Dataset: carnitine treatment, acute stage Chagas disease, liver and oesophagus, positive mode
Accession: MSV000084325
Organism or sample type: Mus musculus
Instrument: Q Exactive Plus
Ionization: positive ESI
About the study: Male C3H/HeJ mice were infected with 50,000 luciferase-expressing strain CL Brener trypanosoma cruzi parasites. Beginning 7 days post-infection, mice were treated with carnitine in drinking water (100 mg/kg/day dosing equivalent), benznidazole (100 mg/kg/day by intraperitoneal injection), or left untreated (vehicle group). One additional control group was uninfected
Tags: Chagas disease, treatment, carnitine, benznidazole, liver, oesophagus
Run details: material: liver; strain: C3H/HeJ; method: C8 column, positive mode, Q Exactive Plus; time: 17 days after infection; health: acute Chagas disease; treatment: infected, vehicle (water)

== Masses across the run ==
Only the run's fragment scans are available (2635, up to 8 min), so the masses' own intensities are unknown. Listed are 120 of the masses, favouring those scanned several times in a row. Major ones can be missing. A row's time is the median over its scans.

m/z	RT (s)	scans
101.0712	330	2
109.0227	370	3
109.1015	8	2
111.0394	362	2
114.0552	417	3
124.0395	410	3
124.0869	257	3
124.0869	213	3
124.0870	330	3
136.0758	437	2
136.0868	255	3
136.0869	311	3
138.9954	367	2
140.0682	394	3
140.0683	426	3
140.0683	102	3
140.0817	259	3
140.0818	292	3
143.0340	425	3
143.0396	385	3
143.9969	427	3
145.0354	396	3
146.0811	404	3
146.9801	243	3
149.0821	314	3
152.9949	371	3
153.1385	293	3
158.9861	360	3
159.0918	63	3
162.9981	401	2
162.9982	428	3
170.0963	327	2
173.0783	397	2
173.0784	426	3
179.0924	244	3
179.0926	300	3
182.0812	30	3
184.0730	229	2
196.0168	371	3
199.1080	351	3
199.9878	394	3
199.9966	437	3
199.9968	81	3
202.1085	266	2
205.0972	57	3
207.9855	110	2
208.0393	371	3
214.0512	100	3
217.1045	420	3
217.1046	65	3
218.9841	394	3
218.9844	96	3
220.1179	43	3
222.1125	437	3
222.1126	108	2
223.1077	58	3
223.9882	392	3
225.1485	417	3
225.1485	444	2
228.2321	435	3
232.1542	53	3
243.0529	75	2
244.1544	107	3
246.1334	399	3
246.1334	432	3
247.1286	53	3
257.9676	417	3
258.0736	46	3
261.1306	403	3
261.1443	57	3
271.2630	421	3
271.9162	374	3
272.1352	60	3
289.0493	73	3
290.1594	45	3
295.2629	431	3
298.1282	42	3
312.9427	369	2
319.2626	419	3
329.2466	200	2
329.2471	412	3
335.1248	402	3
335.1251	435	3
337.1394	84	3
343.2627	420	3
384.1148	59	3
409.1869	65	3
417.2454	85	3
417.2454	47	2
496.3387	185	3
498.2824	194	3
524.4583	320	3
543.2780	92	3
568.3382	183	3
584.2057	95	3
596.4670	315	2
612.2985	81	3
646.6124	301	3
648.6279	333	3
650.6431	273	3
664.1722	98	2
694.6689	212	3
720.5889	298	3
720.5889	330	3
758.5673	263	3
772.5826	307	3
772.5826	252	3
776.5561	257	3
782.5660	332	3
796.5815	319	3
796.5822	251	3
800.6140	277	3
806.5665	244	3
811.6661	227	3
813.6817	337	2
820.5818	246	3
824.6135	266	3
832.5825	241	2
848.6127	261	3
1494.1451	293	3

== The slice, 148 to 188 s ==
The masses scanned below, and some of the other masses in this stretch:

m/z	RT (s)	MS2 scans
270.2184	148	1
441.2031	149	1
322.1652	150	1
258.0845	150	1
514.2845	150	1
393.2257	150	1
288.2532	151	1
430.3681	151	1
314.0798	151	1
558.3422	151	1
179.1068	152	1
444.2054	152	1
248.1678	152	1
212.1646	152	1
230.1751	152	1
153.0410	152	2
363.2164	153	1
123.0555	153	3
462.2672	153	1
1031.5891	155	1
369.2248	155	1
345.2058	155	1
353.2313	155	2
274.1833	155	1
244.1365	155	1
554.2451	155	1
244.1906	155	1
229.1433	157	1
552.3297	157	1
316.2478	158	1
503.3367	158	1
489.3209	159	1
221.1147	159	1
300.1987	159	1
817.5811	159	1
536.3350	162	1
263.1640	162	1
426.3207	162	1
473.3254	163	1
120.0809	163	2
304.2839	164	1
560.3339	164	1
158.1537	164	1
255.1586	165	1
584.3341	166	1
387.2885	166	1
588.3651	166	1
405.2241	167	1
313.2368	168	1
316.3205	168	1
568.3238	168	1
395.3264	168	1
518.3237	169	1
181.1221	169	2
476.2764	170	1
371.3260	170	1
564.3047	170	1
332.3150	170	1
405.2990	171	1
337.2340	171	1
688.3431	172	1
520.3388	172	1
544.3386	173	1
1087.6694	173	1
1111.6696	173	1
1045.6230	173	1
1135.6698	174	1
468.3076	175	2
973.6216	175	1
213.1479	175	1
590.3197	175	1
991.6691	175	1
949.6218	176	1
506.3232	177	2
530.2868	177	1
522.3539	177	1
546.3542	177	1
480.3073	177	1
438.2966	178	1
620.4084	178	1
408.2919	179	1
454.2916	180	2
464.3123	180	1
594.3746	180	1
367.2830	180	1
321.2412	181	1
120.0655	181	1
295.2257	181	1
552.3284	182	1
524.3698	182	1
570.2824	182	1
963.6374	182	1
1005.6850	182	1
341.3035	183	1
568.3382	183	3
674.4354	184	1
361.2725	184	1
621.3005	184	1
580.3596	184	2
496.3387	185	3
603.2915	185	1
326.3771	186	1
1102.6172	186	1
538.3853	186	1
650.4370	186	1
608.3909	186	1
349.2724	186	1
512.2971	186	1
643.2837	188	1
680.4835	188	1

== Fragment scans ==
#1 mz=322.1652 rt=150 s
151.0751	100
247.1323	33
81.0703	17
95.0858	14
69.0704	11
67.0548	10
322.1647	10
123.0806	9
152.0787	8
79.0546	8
Fragment formulas: 247.1323 C15H19O3+, 151.0751 C9H11O2+, 95.0858 C7H11+, 81.0703 C6H9+. Ion formula C17H24NO5+; adduct and structure open. Likely class: Carboxylic acids and derivatives.

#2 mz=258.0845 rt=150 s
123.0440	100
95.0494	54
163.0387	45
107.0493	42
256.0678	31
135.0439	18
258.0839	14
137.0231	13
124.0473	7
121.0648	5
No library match. No formula scored well.

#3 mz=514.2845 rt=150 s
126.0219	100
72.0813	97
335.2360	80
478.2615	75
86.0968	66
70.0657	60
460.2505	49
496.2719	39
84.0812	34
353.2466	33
Assigned ions: 126.0219 C2H8NO3S+, 72.0813 C4H10N+. Ion formula C26H44NO7S+; adduct and structure open.
Possible structures for C26H43NO7S [M+H]+ (probability):
  7-oxo-taurodeoxycholate, CC(CCC(=O)NCCS(=O)(=O)O)C1CCC2C3C(=O)CC4CC(O)CCC4(C)C3CC(O)C12C, p=10%
  CC(CCC(=O)NCCS(=O)(=O)O)C1CCC2C3C(=O)C(O)C4CC(O)CCC4(C)C3CCC12C (in silico), p=4%
  other, p=86%

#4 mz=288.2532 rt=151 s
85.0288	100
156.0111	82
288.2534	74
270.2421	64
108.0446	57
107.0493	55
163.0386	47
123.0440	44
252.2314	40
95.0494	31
Tentative composition C16H34NO3+. This spectrum alone may not be enough to confirm it.

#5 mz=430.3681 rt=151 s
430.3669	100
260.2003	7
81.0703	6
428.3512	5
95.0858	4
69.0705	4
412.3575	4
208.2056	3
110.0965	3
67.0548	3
Assigned product ions: 260.2003 C17H26NO+, 95.0858 C7H11+, 81.0703 C6H9+. Ion C28H48NO2+; neutral C28H47NO2, RDBE 6; structure open.

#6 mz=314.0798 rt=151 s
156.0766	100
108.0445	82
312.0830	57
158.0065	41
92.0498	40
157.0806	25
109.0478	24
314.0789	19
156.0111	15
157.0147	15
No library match. No formula scored well. Low-mass fragments fit 156.0766 C6H10N3O2+, 92.0498 C6H6N+.

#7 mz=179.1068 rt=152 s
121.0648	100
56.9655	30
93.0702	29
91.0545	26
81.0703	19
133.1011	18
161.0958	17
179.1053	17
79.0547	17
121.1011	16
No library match. No formula scored well. Mass differences fit H2O to 161.0958, CH2O2 to 133.1011. Low-mass fragments fit 133.1011 C10H13+, 93.0702 C7H9+, 91.0545 C7H7+, 81.0703 C6H9+, 79.0547 C6H7+.

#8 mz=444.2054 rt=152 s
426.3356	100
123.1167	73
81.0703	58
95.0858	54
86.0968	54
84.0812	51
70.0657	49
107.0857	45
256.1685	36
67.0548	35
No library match. No formula scored well. Low-mass fragments fit 123.1167 C9H15+, 95.0858 C7H11+, 86.0968 C5H12N+, 84.0812 C5H10N+, 81.0703 C6H9+.

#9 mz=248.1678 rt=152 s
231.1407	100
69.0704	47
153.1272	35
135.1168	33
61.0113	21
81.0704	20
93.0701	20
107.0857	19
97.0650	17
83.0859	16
Assigned product ions: 231.1407 C12H23O2S+, 153.1272 C10H17O+, 135.1168 C10H15+, 81.0704 C6H9+, 69.0704 C5H9+, 61.0113 C2H5S+. Ion formula C12H26NO2S+; adduct and structure open.

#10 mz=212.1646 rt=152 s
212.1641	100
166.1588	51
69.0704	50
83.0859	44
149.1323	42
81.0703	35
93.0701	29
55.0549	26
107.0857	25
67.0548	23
Assigned ions: 166.1588 C11H20N+, 69.0704 C5H9+. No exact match. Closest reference: Dodecanedioic acid, O=C(O)CCCCCCCCCCC(=O)O ([M+H-H2O]+ 213.1485), shifted by -0.9840 (+HN -O). Ion formula C12H22NO2+. Most simply O replaced by NH (such as acid to amide), position undetermined. Treat the relationship as a lead only.

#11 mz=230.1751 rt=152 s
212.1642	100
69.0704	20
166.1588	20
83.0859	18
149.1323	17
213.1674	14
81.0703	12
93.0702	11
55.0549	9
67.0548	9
Assigned ions: 212.1642 C12H22NO2+, 166.1588 C11H20N+, 83.0859 C6H11+, 69.0704 C5H9+. Ion C12H24NO3+, likely [M+H]+ of C12H23NO3; structure open.
Possible structures for C12H23NO3 [M+H]+ (probability):
  12-amino-12-oxododecanoic acid, NC(=O)CCCCCCCCCCC(=O)O (in silico), p=21%
  other, p=79%

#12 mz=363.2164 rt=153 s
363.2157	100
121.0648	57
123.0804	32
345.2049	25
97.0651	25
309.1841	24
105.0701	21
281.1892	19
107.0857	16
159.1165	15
Peaks explained: 345.2049 C21H29O4+, 123.0804 C8H11O+, 121.0648 C8H9O+. Ion C21H31O5+, likely [M+H]+ of C21H30O5; structure open. Likely class: Steroids and steroid derivatives.
Possible structures for C21H30O5 [M+H]+ (probability):
  Hydrocortisone, CC12CCC(=O)C=C1CCC1C2C(O)CC2(C)C1CCC2(O)C(=O)CO, p=13%
  6-Hydroxycorticosterone, CC12CCC(=O)C=C1C(O)CC1C2C(O)CC2(C)C(C(=O)CO)CCC12, p=7%
  CC12CCC(=O)C=C1CCC1C2C(O)CC2(C=O)C(C(O)CO)CCC12, p=6%
  CC12CCC(=O)C=C1CCC1C2C(O)CC2(C)C(C(=O)C(O)O)CCC12, p=5%
  other, p=69%

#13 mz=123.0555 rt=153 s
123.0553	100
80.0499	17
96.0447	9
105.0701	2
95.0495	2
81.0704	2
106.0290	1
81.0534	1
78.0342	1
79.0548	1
Fragment formulas: 96.0447 C5H6NO+, 80.0499 C5H6N+. [M+H]+ of C6H6N2O; best candidate, uncertain: Nicotinamide, NC(=O)c1cccnc1. Likely class: Pyridines and derivatives.
Possible structures for C6H6N2O [M+H]+ (probability):
  Nicotinamide, NC(=O)c1cccnc1, p=58%
  other, p=42%

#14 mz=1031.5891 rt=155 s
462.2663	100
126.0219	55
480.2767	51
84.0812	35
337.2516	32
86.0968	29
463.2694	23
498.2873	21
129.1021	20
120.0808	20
Ion formula C52H91N2O14S2+; adduct and structure open. A better scan would help confirm this.

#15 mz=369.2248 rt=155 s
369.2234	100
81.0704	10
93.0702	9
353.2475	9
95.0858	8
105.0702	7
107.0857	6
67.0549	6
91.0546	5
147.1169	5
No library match. No formula scored well. Low-mass fragments fit 107.0857 C8H11+, 105.0702 C8H9+, 95.0858 C7H11+, 93.0702 C7H9+, 81.0704 C6H9+.

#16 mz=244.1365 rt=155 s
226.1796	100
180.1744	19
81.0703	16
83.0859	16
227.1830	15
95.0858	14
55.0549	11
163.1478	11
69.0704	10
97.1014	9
Tentative composition C12H22NO2S+. A better scan would help confirm this. Much of the strong signal is not assigned to this ion.

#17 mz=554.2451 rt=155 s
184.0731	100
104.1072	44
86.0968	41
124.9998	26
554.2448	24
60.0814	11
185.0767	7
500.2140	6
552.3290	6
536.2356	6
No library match. No formula scored well. Low-mass fragments fit 104.1072 C5H14NO+, 86.0968 C5H12N+, 60.0814 C3H10N+.

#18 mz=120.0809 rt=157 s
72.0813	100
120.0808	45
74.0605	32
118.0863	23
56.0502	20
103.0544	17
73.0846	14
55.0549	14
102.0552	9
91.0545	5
Fragments: 103.0544 C8H7+, 91.0545 C7H7+, 56.0502 C3H6N+, 55.0549 C4H7+. Ion formula C8H10N+; adduct and structure open.

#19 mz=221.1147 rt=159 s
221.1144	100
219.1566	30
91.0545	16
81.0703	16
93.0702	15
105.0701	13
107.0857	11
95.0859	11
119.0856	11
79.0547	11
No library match. No formula scored well. Low-mass fragments fit 107.0857 C8H11+, 95.0859 C7H11+, 93.0702 C7H9+, 81.0703 C6H9+, 79.0547 C6H7+.

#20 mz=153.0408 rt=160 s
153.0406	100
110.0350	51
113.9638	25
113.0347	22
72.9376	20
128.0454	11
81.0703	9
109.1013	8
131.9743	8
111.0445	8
Assigned ions: 113.0347 C4H5N2O2+, 110.0350 C4H4N3O+. Ion C5H5N4O2+, likely [M+H]+ of C5H4N4O2; structure open.

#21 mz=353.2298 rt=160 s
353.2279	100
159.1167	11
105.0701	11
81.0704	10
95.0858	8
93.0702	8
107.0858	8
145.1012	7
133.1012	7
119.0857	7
Fragment formulas: 159.1167 C12H15+, 105.0701 C8H9+, 95.0858 C7H11+, 81.0704 C6H9+. Tentative composition C18H34NaO5+.

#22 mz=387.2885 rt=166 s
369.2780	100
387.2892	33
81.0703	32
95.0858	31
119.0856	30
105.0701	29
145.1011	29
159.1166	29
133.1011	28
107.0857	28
Peaks explained: 369.2780 C25H37O2+, 145.1011 C11H13+, 119.0856 C9H11+, 105.0701 C8H9+, 95.0858 C7H11+, 81.0703 C6H9+. Likely COC(=O)CCC(C)C1CCC2C3C(O)C(O)C4CC(O)CCC4(C)C3CCC12C or a close isomer (C25H42O5, [M+H-2H2O]+).
Possible structures (probability):
  COC(=O)CCC(C)C1CCC2C3C(O)C(O)C4CC(O)CCC4(C)C3CCC12C as [M+H-2H2O]+, p=22%
  COC(=O)CCC(C)C1CCC2C3C(O)CC4(O)CC(O)CCC4(C)C3CCC12C as [M+H-2H2O]+, p=8%
  COC(=O)CCC(C)C1CCC2C3CC(=O)C4CC(O)CCC4(C)C3CCC12C as [M+H-H2O]+, p=4%
  other, p=66%

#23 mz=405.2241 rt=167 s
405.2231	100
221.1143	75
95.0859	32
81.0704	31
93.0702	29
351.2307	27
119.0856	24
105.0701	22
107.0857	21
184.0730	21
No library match. No formula scored well. Low-mass fragments fit 119.0856 C9H11+, 105.0701 C8H9+, 95.0859 C7H11+, 93.0702 C7H9+, 81.0704 C6H9+.

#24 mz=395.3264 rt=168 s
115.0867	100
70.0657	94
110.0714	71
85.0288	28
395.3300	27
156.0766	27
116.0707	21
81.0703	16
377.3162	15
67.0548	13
Peaks explained: 115.0867 C5H11N2O+, 70.0657 C4H8N+. Ion C23H43N2O3+, likely [M+H]+ of C23H42N2O3; structure open. Likely class: Carboxylic acids and derivatives.

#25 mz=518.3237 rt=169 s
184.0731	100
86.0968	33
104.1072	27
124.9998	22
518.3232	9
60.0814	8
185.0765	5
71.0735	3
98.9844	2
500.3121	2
Tentative composition C24H50NNaO7P+. Likely class: Glycerophospholipids. This ion alone may not settle the call.

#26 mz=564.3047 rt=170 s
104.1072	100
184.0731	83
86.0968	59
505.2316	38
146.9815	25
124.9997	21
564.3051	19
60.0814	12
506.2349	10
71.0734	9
Fragment formulas: 505.2316 C25H39NaO7P+, 146.9815 C2H5NaO4P+, 104.1072 C5H14NO+, 86.0968 C5H12N+, 60.0814 C3H10N+. A weak lead: LPC 20:5, C28H48NO7P, [M+Na]+.

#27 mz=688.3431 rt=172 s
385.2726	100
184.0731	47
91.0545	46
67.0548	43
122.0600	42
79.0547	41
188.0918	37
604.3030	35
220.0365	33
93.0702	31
Ion C33H55NO12P+, likely [M+H]+ of C33H54NO12P; structure open. A better scan would help confirm this.
Possible structures for C33H54NO12P [M+H]+ (probability):
  CCC=CCC=CCC=CCC=CCC=CCC=CCCC(=O)OCC(O)COP(=O)(O)OCCNCC1(O)OCC(O)C(O)C1O, p=26%
  CCC=CCC=CCC=CCC=CCC=CCC=CCCC(=O)OC(CO)COP(=O)(O)OCCNCC1(O)OCC(O)C(O)C1O, p=21%
  other, p=53%

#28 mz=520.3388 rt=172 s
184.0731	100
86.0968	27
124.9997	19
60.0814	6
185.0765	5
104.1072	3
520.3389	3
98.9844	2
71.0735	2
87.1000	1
Fragments: 184.0731 C5H15NO4P+, 86.0968 C5H12N+. LPC 18:2, C26H50NO7P, [M+H]+; lysophosphatidylcholine by its class-specific fragments.

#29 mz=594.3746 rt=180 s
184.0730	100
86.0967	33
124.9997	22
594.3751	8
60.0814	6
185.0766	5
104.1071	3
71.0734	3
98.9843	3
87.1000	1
Fragments: 184.0730 C5H15NO4P+, 124.9997 C2H6O4P+, 86.0967 C5H12N+, 60.0814 C3H10N+. Probably PC 21:1;O, C29H57NO9P, as [M]+.

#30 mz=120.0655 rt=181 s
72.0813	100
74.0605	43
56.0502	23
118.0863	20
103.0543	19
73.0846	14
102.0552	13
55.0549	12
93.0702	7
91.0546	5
Fragment formulas: 102.0552 C4H8NO2+, 74.0605 C3H8NO+, 56.0502 C3H6N+. Ion C4H10NO3+, likely [M+H]+ of C4H9NO3; structure open.

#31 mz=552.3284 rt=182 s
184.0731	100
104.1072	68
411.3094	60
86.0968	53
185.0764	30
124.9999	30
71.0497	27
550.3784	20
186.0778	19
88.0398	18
Assigned ions: 184.0731 C5H15NO4P+, 104.1072 C5H14NO+. Tentative composition C26H51NO9P+. Likely class: Glycerophospholipids.

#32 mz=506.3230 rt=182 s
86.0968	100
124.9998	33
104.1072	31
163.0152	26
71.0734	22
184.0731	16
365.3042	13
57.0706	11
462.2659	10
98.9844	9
Fragments: 124.9998 C2H6O4P+, 104.1072 C5H14NO+, 86.0968 C5H12N+. Tentative composition C25H49NO7P+. Likely class: Glycerophospholipids.

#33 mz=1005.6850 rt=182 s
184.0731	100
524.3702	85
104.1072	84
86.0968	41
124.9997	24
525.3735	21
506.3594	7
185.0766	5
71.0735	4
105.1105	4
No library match. No formula scored well. Low-mass fragments fit 104.1072 C5H14NO+, 86.0968 C5H12N+.

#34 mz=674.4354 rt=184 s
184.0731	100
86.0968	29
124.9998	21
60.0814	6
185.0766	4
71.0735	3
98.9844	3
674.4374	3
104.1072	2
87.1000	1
Peaks explained: 184.0731 C5H15NO4P+, 86.0968 C5H12N+. Tentative composition C35H65NO9P+.

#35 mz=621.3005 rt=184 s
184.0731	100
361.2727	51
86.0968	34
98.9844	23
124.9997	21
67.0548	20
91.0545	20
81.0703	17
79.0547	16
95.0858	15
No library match. No formula scored well. Low-mass fragments fit 91.0545 C7H7+, 86.0968 C5H12N+, 81.0703 C6H9+, 79.0547 C6H7+, 67.0548 C5H7+.

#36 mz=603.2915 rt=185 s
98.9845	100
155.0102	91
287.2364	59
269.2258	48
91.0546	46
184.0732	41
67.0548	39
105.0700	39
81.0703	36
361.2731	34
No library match. No formula scored well. Low-mass fragments fit 105.0700 C8H9+, 91.0546 C7H7+, 81.0703 C6H9+, 67.0548 C5H7+.

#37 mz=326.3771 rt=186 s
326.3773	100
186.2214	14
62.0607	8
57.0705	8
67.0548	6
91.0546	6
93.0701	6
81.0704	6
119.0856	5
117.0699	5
Ion formula C22H48N+; adduct and structure open. A better scan would help confirm this.

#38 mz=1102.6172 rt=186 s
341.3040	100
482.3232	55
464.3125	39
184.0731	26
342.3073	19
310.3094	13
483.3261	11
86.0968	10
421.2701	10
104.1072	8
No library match. No formula scored well. Low-mass fragments fit 104.1072 C5H14NO+, 86.0968 C5H12N+.

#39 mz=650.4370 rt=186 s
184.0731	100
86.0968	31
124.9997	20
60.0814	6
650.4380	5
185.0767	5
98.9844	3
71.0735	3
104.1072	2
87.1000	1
Fragments: 184.0731 C5H15NO4P+, 124.9997 C2H6O4P+, 86.0968 C5H12N+. Probably PC 25:1;O, C33H65NO9P, as [M]+.

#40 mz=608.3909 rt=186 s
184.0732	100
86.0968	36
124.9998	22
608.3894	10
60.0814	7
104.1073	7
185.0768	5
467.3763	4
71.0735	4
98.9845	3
Assigned ions: 184.0732 C5H15NO4P+, 124.9998 C2H6O4P+, 86.0968 C5H12N+. A weak lead: PC 22:1;O, C30H58NO9P, [M+H]+.

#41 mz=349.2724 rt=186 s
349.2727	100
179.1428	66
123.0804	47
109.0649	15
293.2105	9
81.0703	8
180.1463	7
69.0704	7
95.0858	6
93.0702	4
Assigned ions: 293.2105 C18H29O3+, 179.1428 C12H19O+, 123.0804 C8H11O+, 109.0649 C7H9O+, 81.0703 C6H9+, 69.0704 C5H9+. Tentatively 12,15-Epoxy-13,14-dimethyleicosa-10,12,14-trienoic acid, CCCCCc1oc(C=CCCCCCCCCC(=O)O)c(C)c1C or a related isomer (C22H36O3, [M+H]+). Likely class: Fatty Acyls.

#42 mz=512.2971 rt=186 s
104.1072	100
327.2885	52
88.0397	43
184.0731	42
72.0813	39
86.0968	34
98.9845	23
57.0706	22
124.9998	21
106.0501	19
Assigned ions: 327.2885 C20H39O3+, 104.1072 C5H14NO+. A weak lead: LPS 17:0, C23H46NO9P, [M+H]+.

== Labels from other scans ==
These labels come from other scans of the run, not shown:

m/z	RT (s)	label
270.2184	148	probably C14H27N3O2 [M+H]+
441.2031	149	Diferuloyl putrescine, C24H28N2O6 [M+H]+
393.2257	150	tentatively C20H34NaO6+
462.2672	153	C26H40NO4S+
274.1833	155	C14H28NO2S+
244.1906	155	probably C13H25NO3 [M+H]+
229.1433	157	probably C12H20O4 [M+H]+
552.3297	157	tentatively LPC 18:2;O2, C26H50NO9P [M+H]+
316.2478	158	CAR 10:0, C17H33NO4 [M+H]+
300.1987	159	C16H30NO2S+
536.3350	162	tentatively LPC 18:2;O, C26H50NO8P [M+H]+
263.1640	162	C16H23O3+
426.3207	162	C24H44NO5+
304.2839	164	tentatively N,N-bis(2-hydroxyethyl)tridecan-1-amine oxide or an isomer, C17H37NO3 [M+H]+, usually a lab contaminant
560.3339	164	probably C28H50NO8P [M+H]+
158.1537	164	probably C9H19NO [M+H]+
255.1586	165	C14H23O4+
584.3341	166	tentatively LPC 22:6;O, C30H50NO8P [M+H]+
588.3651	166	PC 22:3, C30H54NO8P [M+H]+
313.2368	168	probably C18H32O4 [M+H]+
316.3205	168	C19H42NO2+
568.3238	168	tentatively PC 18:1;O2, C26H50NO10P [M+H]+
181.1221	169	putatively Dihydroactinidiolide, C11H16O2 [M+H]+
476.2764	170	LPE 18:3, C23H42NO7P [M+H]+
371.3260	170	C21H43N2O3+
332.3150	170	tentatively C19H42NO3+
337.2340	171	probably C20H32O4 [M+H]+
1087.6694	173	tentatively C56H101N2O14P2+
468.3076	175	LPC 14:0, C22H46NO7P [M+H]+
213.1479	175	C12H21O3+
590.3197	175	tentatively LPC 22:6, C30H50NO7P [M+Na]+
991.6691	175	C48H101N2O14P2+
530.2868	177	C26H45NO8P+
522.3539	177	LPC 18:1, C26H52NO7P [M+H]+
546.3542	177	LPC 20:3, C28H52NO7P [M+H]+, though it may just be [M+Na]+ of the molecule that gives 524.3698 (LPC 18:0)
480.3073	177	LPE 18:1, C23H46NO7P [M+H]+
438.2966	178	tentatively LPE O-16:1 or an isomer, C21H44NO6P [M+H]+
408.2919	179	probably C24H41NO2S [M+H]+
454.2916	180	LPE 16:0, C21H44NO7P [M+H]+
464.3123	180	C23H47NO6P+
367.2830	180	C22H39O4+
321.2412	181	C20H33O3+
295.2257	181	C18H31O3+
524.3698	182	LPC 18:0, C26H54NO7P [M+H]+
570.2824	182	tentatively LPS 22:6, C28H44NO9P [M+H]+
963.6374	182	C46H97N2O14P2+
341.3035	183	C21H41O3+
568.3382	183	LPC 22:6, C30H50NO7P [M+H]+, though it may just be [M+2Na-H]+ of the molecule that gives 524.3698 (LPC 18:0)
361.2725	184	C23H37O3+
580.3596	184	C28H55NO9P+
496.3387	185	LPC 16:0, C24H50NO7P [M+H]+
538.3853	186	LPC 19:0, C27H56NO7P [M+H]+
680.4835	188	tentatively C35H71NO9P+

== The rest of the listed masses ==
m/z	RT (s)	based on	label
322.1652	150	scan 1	C17H24NO5+
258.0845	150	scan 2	no label
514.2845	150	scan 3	C26H44NO7S+
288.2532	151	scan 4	tentatively C16H34NO3+
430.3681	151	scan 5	C28H48NO2+
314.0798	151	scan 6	no label
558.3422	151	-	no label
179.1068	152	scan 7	no label
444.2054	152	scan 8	no label
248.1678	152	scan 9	C12H26NO2S+
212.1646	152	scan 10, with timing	probably [M+H-H2O]+ of the molecule that gives 230.1751 (C12H23NO3)
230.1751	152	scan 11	probably C12H23NO3 [M+H]+
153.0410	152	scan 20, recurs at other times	probably C5H4N4O2 [M+H]+ (perhaps background, or a peak's tail)
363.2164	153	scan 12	probably C21H30O5 [M+H]+
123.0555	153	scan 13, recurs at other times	tentatively Nicotinamide, C6H6N2O [M+H]+ (perhaps background, or a peak's tail)
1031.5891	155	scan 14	probably C52H91N2O14S2+
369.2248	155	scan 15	no label
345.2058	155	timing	probably [M+H-H2O]+ of the molecule that gives 363.2164 (C21H30O5)
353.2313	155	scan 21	tentatively C18H34NaO5+
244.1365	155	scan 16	tentatively C12H22NO2S+ (the spectrum may be mixed)
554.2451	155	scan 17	no label
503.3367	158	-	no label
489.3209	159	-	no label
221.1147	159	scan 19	no label
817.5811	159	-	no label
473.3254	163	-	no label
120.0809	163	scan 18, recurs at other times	probably C8H10N+ (perhaps background, or a peak's tail)
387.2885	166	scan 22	likely COC(=O)CCC(C)C1CCC2C3C(O)C(O)C4CC(O)CCC4(C)C3CCC12C or an isomer, C25H42O5 [M+H-2H2O]+
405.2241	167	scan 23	no label
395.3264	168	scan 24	probably C23H42N2O3 [M+H]+
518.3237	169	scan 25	tentatively C24H50NNaO7P+
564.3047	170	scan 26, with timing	tentatively LPC 20:5, C28H48NO7P [M+Na]+, though it may just be [M+2Na-H]+ of the molecule that gives 520.3388 (LPC 18:2)
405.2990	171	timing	probably [M+H-H2O]+ of the molecule that gives 387.2885 (C25H42O5)
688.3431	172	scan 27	probably C33H54NO12P [M+H]+
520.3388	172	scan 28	LPC 18:2, C26H50NO7P [M+H]+
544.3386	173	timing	probably [M+Na]+ of the molecule that gives 522.3539 (LPC 18:1)
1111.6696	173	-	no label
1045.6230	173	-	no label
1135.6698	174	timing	probably [2M+H]+ of the molecule that gives 590.3197 (tentatively LPC 22:6)
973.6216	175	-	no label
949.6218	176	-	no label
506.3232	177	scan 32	tentatively C25H49NO7P+
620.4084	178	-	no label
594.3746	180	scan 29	likely PC 21:1;O, C29H57NO9P [M]+
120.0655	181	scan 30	probably C4H9NO3 [M+H]+
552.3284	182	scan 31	tentatively C26H51NO9P+
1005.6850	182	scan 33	no label
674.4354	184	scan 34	tentatively C35H65NO9P+
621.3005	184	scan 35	no label
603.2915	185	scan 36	no label
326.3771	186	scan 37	probably C22H48N+
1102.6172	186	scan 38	no label
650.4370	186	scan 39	likely PC 25:1;O, C33H65NO9P [M]+
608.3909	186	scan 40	tentatively PC 22:1;O, C30H58NO9P [M+H]+
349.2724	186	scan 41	tentatively 12,15-Epoxy-13,14-dimethyleicosa-10,12,14-trienoic acid or an isomer, C22H36O3 [M+H]+
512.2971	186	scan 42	tentatively LPS 17:0, C23H46NO9P [M+H]+
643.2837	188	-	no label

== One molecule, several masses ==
- At 152 s, 2 masses probably come from one molecule, C12H23NO3: 230.1751 [M+H]+ and 212.1646 [M+H-H2O]+.
- At 153 s, 2 masses probably come from one molecule, C21H30O5: 363.2164 [M+H]+ and 345.2058 [M+H-H2O]+.
- At 166 s, 2 masses probably come from one molecule, likely COC(=O)CCC(C)C1CCC2C3C(O)C(O)C4CC(O)CCC4(C)C3CCC12C or an isomer (C25H42O5): 387.2885 [M+H-2H2O]+ and 405.2990 [M+H-H2O]+.
- At 175 s, 2 masses probably come from one molecule, tentatively LPC 22:6 (C30H50NO7P): 590.3197 [M+Na]+ and 1135.6698 [2M+H]+.
- At 177 s, 2 masses probably come from one molecule, LPC 18:1 (C26H52NO7P): 522.3539 [M+H]+ and 544.3386 [M+Na]+.